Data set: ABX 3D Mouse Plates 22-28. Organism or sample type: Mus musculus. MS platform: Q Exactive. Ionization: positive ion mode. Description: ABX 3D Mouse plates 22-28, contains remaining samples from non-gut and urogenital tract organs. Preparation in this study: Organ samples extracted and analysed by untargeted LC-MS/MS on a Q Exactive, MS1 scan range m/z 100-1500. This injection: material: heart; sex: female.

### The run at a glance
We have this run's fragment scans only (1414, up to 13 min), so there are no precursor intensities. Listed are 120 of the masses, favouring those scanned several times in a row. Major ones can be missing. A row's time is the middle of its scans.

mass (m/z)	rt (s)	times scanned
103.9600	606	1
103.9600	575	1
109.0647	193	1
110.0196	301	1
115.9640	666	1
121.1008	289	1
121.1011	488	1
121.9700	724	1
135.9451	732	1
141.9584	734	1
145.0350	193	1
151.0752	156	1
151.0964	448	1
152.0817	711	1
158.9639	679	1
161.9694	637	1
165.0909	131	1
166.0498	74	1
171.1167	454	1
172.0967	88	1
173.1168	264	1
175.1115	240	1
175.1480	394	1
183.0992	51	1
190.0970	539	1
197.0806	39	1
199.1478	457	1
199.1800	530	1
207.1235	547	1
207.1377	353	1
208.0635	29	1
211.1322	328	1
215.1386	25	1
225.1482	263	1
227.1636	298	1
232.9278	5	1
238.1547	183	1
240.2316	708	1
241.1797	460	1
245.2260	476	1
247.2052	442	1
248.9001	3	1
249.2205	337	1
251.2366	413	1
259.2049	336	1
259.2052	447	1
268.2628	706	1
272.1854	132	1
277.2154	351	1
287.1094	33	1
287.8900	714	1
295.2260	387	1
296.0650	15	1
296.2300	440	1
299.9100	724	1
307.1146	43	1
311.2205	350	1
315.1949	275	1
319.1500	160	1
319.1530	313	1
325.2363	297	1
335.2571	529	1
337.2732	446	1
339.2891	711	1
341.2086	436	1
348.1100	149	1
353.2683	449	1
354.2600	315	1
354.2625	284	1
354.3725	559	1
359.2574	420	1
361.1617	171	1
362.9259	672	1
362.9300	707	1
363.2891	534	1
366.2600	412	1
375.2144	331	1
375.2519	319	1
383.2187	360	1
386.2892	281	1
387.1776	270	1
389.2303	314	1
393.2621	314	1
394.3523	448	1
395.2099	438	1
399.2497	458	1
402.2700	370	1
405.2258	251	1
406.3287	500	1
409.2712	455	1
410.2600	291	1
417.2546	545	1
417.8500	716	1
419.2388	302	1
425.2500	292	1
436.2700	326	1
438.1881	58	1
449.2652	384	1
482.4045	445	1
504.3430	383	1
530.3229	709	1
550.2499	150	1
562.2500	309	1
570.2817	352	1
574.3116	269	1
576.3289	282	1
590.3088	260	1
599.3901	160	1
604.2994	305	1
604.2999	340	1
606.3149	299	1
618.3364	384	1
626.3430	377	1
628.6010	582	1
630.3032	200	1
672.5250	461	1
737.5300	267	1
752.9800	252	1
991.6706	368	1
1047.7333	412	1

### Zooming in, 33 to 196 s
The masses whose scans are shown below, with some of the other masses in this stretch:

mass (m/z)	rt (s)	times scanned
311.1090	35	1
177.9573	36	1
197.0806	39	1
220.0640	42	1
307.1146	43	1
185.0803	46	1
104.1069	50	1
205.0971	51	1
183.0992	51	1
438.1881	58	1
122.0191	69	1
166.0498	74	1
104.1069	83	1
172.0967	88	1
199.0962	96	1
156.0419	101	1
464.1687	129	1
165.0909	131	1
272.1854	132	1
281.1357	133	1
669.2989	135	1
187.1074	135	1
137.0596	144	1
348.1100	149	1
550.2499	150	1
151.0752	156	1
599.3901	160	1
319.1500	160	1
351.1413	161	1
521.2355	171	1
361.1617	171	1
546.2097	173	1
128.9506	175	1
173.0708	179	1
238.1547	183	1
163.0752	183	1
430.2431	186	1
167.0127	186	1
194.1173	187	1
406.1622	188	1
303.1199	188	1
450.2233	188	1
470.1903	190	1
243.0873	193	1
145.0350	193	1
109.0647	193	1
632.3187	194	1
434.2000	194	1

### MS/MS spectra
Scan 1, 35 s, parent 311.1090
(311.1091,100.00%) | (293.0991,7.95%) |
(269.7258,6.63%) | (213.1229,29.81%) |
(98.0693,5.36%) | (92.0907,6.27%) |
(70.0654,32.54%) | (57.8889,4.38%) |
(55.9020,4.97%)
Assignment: Mass differences fit H2O to 293.0991. Low-mass fragments fit 70.0654 C4H8N+. Commonly read as 70.0654 (proline immonium), though other structures fit. Formula: undetermined. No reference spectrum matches.

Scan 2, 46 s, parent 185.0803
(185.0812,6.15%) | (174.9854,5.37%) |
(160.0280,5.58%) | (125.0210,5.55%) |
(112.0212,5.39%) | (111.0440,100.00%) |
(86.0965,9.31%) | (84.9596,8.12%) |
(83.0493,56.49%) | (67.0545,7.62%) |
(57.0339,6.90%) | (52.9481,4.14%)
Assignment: C9H13O4+; most likely C9H12O4 as [M+H]+. No structure assigned.
Peak assignments: 185.0812 precursor | 111.0440 C6H7O2+ loss of C3H6O2 | 83.0493 C5H7O+ | 67.0545 C5H7+ | 57.0339 C3H5O+

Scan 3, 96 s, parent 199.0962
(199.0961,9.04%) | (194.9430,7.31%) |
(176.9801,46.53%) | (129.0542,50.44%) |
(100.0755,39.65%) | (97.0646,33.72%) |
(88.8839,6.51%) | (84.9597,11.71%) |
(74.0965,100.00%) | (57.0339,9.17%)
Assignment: Ion formula probably C10H15O4+. Some main peaks are unassigned, so the spectrum may be mixed.

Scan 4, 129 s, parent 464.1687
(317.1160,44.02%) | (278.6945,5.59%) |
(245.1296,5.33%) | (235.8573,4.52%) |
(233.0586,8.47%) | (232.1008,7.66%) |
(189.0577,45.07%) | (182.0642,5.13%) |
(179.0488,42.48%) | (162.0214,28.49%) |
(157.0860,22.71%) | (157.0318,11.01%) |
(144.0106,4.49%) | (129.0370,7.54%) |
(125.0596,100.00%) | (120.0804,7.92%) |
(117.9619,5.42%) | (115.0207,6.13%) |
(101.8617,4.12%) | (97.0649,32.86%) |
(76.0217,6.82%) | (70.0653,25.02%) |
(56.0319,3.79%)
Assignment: Ion formula probably C18H30N3O9S+.
Peak assignments: 317.1160 C13H21N2O5S+ | 232.1008 C10H18NO3S+ | 189.0577 C8H13O3S+ | 182.0642 C9H12NOS+ | 162.0214 C5H8NO3S+ | 157.0860 C8H13O3+ | 157.0318 C7H9O2S+ | 144.0106 C5H6NO2S+ | 129.0370 C6H9OS+ | 125.0596 C7H9O2+ | 120.0804 C8H10N+ | 115.0207 C5H7OS+ | 97.0649 C6H9O+ | 76.0217 C2H6NS+ | 70.0653 C4H8N+

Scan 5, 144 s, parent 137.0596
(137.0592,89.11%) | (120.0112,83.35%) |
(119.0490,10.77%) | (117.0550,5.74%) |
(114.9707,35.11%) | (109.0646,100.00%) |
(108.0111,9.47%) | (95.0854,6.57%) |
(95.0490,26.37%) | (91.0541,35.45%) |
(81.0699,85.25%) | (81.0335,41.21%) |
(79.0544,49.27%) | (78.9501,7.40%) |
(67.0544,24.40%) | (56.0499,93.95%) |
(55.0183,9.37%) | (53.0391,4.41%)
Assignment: C8H9O2+; most likely C8H8O2 as [M+H]+. No structure assigned.
Chance of each structure for C8H8O2 [M+H]+: alpha-Methyl-2-furanacrolein, CC(C=O)=Cc1ccco1 0.11 | 3-(5-Methyl-2-furyl)prop-2-enal, Cc1ccc(C=CC=O)o1 0.11 | 2-prop-1-en-2-ylfuran-3-carbaldehyde, C=C(C)c1occc1C=O 0.05 | not listed 0.73
Peak assignments: 137.0592 precursor | 119.0490 C8H7O+ loss of H2O | 109.0646 C7H9O+ loss of CO | 95.0490 C6H7O+ loss of C2H2O | 91.0541 C7H7+ loss of CH2O2 | 81.0699 C6H9+ loss of C2O2 | 81.0335 C5H5O+ loss of C3H4O | 79.0544 C6H7+ loss of C2H2O2 | 67.0544 C5H7+ loss of C3H2O2 | 55.0183 C3H3O+ loss of C5H6O | 53.0391 C4H5+ loss of C4H4O2

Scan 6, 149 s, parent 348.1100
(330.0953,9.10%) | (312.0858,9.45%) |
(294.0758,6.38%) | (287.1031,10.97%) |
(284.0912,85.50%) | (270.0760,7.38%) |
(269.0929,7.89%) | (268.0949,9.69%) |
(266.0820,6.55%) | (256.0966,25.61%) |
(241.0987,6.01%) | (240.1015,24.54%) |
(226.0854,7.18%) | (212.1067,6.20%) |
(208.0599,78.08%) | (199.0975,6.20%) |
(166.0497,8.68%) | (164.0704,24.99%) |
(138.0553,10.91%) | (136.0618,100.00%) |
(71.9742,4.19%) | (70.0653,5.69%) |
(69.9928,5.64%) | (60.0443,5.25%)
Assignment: Low-mass fragments fit 138.0553 C7H8NO2+, 136.0618 C5H6N5+, 70.0653 C4H8N+, 60.0443 C2H6NO+. Commonly read as 136.0618 (protonated adenine), though other structures fit. Formula: undetermined. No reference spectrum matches.

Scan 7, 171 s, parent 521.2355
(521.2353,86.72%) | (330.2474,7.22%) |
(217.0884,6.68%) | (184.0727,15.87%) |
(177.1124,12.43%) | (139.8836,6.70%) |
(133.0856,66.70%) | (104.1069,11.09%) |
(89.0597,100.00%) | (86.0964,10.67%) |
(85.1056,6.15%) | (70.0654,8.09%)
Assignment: Low-mass fragments fit 133.0856 C6H13O3+, 104.1069 C5H14NO+, 89.0597 C4H9O2+, 86.0964 C5H12N+, 70.0654 C4H8N+. Commonly read as 133.0856 (polyethylene glycol unit), 89.0597 (polyethylene glycol unit), though other structures fit. Formula: undetermined. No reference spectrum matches.

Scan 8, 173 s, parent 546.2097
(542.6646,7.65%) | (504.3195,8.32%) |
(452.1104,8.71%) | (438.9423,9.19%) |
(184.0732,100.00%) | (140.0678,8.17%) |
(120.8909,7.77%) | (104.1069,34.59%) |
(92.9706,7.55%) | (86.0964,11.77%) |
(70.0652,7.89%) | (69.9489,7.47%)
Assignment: Low-mass fragments fit 104.1069 C5H14NO+, 86.0964 C5H12N+, 70.0652 C4H8N+. Commonly read as 104.1069 (choline), though other structures fit. Formula: undetermined. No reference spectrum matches.

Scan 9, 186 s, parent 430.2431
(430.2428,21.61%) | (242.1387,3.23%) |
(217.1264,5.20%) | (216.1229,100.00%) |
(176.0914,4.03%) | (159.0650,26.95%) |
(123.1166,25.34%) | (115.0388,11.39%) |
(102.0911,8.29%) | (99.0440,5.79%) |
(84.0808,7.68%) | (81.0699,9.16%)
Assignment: Likely COC(=O)CCC(=O)OCCN1C(C)(C)CC(OC(=O)CCC(=O)OC)CC1(C)C (C21H35NO8, [M+H]+). Class: Carboxylic acids and derivatives.
Chance of each structure for C21H35NO8 [M+H]+: COC(=O)CCC(=O)OCCN1C(C)(C)CC(OC(=O)CCC(=O)OC)CC1(C)C 0.78 | not listed 0.22
Peak assignments: 430.2428 precursor | 216.1229 C10H18NO4+ | 176.0914 C7H14NO4+ | 159.0650 C7H11O4+ | 123.1166 C9H15+ | 115.0388 C5H7O3+ | 102.0911 C5H12NO+ | 99.0440 C5H7O2+ | 84.0808 C5H10N+ tetrahydropyridinium (piperidine type) | 81.0699 C6H9+

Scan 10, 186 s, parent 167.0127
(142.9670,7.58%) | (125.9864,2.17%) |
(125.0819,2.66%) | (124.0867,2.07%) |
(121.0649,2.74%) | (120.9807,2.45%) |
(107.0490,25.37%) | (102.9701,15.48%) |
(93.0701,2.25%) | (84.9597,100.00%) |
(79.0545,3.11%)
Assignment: Probably not a sample metabolite as such: calcium adduct ion, CaC5H7N2O2+.

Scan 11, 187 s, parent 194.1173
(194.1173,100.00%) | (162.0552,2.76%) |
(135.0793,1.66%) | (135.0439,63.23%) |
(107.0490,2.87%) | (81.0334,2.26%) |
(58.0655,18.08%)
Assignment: [M]+ of C11H16NO2; best candidate, uncertain: (4-carboxyphenyl)methyl-trimethylazanium, C[N+](C)(C)Cc1ccc(C(=O)O)cc1.
Chance of each structure for C11H16NO2 [M]+: (4-carboxyphenyl)methyl-trimethylazanium, C[N+](C)(C)Cc1ccc(C(=O)O)cc1 0.57 | (3-carboxyphenyl)methyl-trimethylazanium, C[N+](C)(C)Cc1cccc(C(=O)O)c1 0.06 | not listed 0.37
Peak assignments: 194.1173 precursor | 135.0439 C8H7O2+ loss of C3H9N | 107.0490 C7H7O+ loss of C4H9NO | 58.0655 C3H8N+

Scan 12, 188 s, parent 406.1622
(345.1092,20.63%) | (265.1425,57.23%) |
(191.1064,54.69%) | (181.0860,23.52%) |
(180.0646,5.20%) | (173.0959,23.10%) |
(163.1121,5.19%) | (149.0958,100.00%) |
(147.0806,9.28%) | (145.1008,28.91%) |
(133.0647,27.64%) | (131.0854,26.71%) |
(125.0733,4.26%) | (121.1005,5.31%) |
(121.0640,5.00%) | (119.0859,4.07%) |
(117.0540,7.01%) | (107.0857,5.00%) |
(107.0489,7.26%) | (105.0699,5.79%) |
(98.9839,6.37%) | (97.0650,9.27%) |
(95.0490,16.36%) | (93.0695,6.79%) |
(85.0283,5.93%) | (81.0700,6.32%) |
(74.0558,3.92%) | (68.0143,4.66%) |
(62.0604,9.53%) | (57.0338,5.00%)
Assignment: Mass differences fit C2H8NO4P to 265.1425. Low-mass fragments fit 163.1121 C11H15O+, 149.0958 C10H13O+, 145.1008 C11H13+, 131.0854 C10H11+, 121.1005 C9H13+, 117.0540 C5H9O3+, 107.0857 C8H11+, 107.0489 C7H7O+, 105.0699 C8H9+, 97.0650 C6H9O+, 95.0490 C6H7O+, 93.0695 C7H9+, 85.0283 C4H5O2+, 81.0700 C6H9+, 62.0604 C2H8NO+, 57.0338 C3H5O+. Formula candidates: C18H29ClNO7+, score 0.12; C17H29NO8P+, score 0.10. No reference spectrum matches.

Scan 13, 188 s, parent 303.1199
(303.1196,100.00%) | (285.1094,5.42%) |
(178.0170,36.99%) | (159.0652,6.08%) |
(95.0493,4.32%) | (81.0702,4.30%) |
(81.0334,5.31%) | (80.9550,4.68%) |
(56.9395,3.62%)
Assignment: Ion formula probably C15H20NaO5+. This scan alone may not settle the call.

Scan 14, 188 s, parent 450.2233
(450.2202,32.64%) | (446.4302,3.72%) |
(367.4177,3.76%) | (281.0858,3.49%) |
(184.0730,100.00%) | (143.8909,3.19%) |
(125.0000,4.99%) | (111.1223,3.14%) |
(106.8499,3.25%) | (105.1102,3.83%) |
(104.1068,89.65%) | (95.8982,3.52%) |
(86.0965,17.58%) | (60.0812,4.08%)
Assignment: A weak lead: PC 12:2, C20H36NO8P, [M+H]+. This scan alone may not settle the call.
Peak assignments: 450.2202 precursor | 184.0730 C5H15NO4P+ | 125.0000 C2H6O4P+ | 104.1068 C5H14NO+ | 86.0965 C5H12N+ | 60.0812 C3H10N+

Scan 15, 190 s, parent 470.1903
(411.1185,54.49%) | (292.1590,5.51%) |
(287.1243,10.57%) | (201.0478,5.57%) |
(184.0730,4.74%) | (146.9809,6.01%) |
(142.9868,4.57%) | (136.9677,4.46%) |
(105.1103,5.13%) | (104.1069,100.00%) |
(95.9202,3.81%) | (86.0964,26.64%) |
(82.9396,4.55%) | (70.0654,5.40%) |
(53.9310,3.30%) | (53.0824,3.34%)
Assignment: Mass differences fit C3H9N to 411.1185. Low-mass fragments fit 104.1069 C5H14NO+, 86.0964 C5H12N+, 70.0654 C4H8N+. Commonly read as 104.1069 (choline), though other structures fit. Formula: undetermined. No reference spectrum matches.

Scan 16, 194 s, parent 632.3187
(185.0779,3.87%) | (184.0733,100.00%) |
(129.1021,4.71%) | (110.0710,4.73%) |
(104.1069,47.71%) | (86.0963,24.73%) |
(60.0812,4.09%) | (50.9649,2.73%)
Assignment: Ion formula probably C30H51NO11P+. Another ion of the same compound would help confirm this.
Peak assignments: 184.0733 C5H15NO4P+ | 104.1069 C5H14NO+ | 86.0963 C5H12N+ | 60.0812 C3H10N+

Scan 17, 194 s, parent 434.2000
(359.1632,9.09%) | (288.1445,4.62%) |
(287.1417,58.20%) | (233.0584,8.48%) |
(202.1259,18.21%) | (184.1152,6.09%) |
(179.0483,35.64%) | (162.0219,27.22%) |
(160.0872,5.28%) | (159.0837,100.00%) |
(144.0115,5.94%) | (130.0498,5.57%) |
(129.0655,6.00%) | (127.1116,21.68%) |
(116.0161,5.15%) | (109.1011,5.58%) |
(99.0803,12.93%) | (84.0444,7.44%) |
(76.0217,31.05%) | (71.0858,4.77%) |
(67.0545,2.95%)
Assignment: Low-mass fragments fit 130.0498 C5H8NO3+, 129.0655 C5H9N2O2+, 127.1116 C8H15O+, 109.1011 C8H13+, 99.0803 C6H11O+, 84.0444 C4H6NO+. Formula: undetermined. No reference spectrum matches.

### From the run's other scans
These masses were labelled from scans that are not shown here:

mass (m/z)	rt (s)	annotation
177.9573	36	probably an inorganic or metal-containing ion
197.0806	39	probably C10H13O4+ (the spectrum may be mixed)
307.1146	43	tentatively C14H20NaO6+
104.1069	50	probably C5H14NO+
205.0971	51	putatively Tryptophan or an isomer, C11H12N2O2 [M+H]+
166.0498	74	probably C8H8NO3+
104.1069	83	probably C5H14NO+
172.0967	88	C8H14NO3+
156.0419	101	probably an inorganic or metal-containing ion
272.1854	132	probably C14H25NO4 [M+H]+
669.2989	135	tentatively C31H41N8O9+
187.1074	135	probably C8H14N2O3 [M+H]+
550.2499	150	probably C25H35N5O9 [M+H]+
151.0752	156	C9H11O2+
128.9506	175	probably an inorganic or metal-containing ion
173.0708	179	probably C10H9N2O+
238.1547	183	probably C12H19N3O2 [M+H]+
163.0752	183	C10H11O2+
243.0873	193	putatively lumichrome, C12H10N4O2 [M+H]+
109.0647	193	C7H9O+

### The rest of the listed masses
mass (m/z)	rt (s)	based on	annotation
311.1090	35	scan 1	unassigned
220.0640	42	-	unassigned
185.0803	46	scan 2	probably C9H12O4 [M+H]+
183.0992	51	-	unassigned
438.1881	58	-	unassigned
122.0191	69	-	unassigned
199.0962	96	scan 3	tentatively C10H15O4+ (the spectrum may be mixed)
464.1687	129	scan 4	tentatively C18H30N3O9S+
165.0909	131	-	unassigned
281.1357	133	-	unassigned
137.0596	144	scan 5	probably C8H8O2 [M+H]+
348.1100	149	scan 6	unassigned
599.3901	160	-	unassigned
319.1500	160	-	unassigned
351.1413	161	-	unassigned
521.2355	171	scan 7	unassigned
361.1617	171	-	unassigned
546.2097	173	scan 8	unassigned
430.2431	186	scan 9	likely COC(=O)CCC(=O)OCCN1C(C)(C)CC(OC(=O)CCC(=O)OC)CC1(C)C, C21H35NO8 [M+H]+, usually a lab contaminant
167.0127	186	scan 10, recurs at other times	probably a calcium adduct ion (perhaps background, or a peak's tail)
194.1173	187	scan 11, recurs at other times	tentatively (4-carboxyphenyl)methyl-trimethylazanium, C11H16NO2 [M]+, usually a lab contaminant (perhaps background, or a peak's tail)
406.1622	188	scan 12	unassigned
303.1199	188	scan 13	tentatively C15H20NaO5+
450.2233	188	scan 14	tentatively PC 12:2, C20H36NO8P [M+H]+
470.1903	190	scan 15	unassigned
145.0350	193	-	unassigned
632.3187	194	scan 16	tentatively C30H51NO11P+
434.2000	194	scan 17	unassigned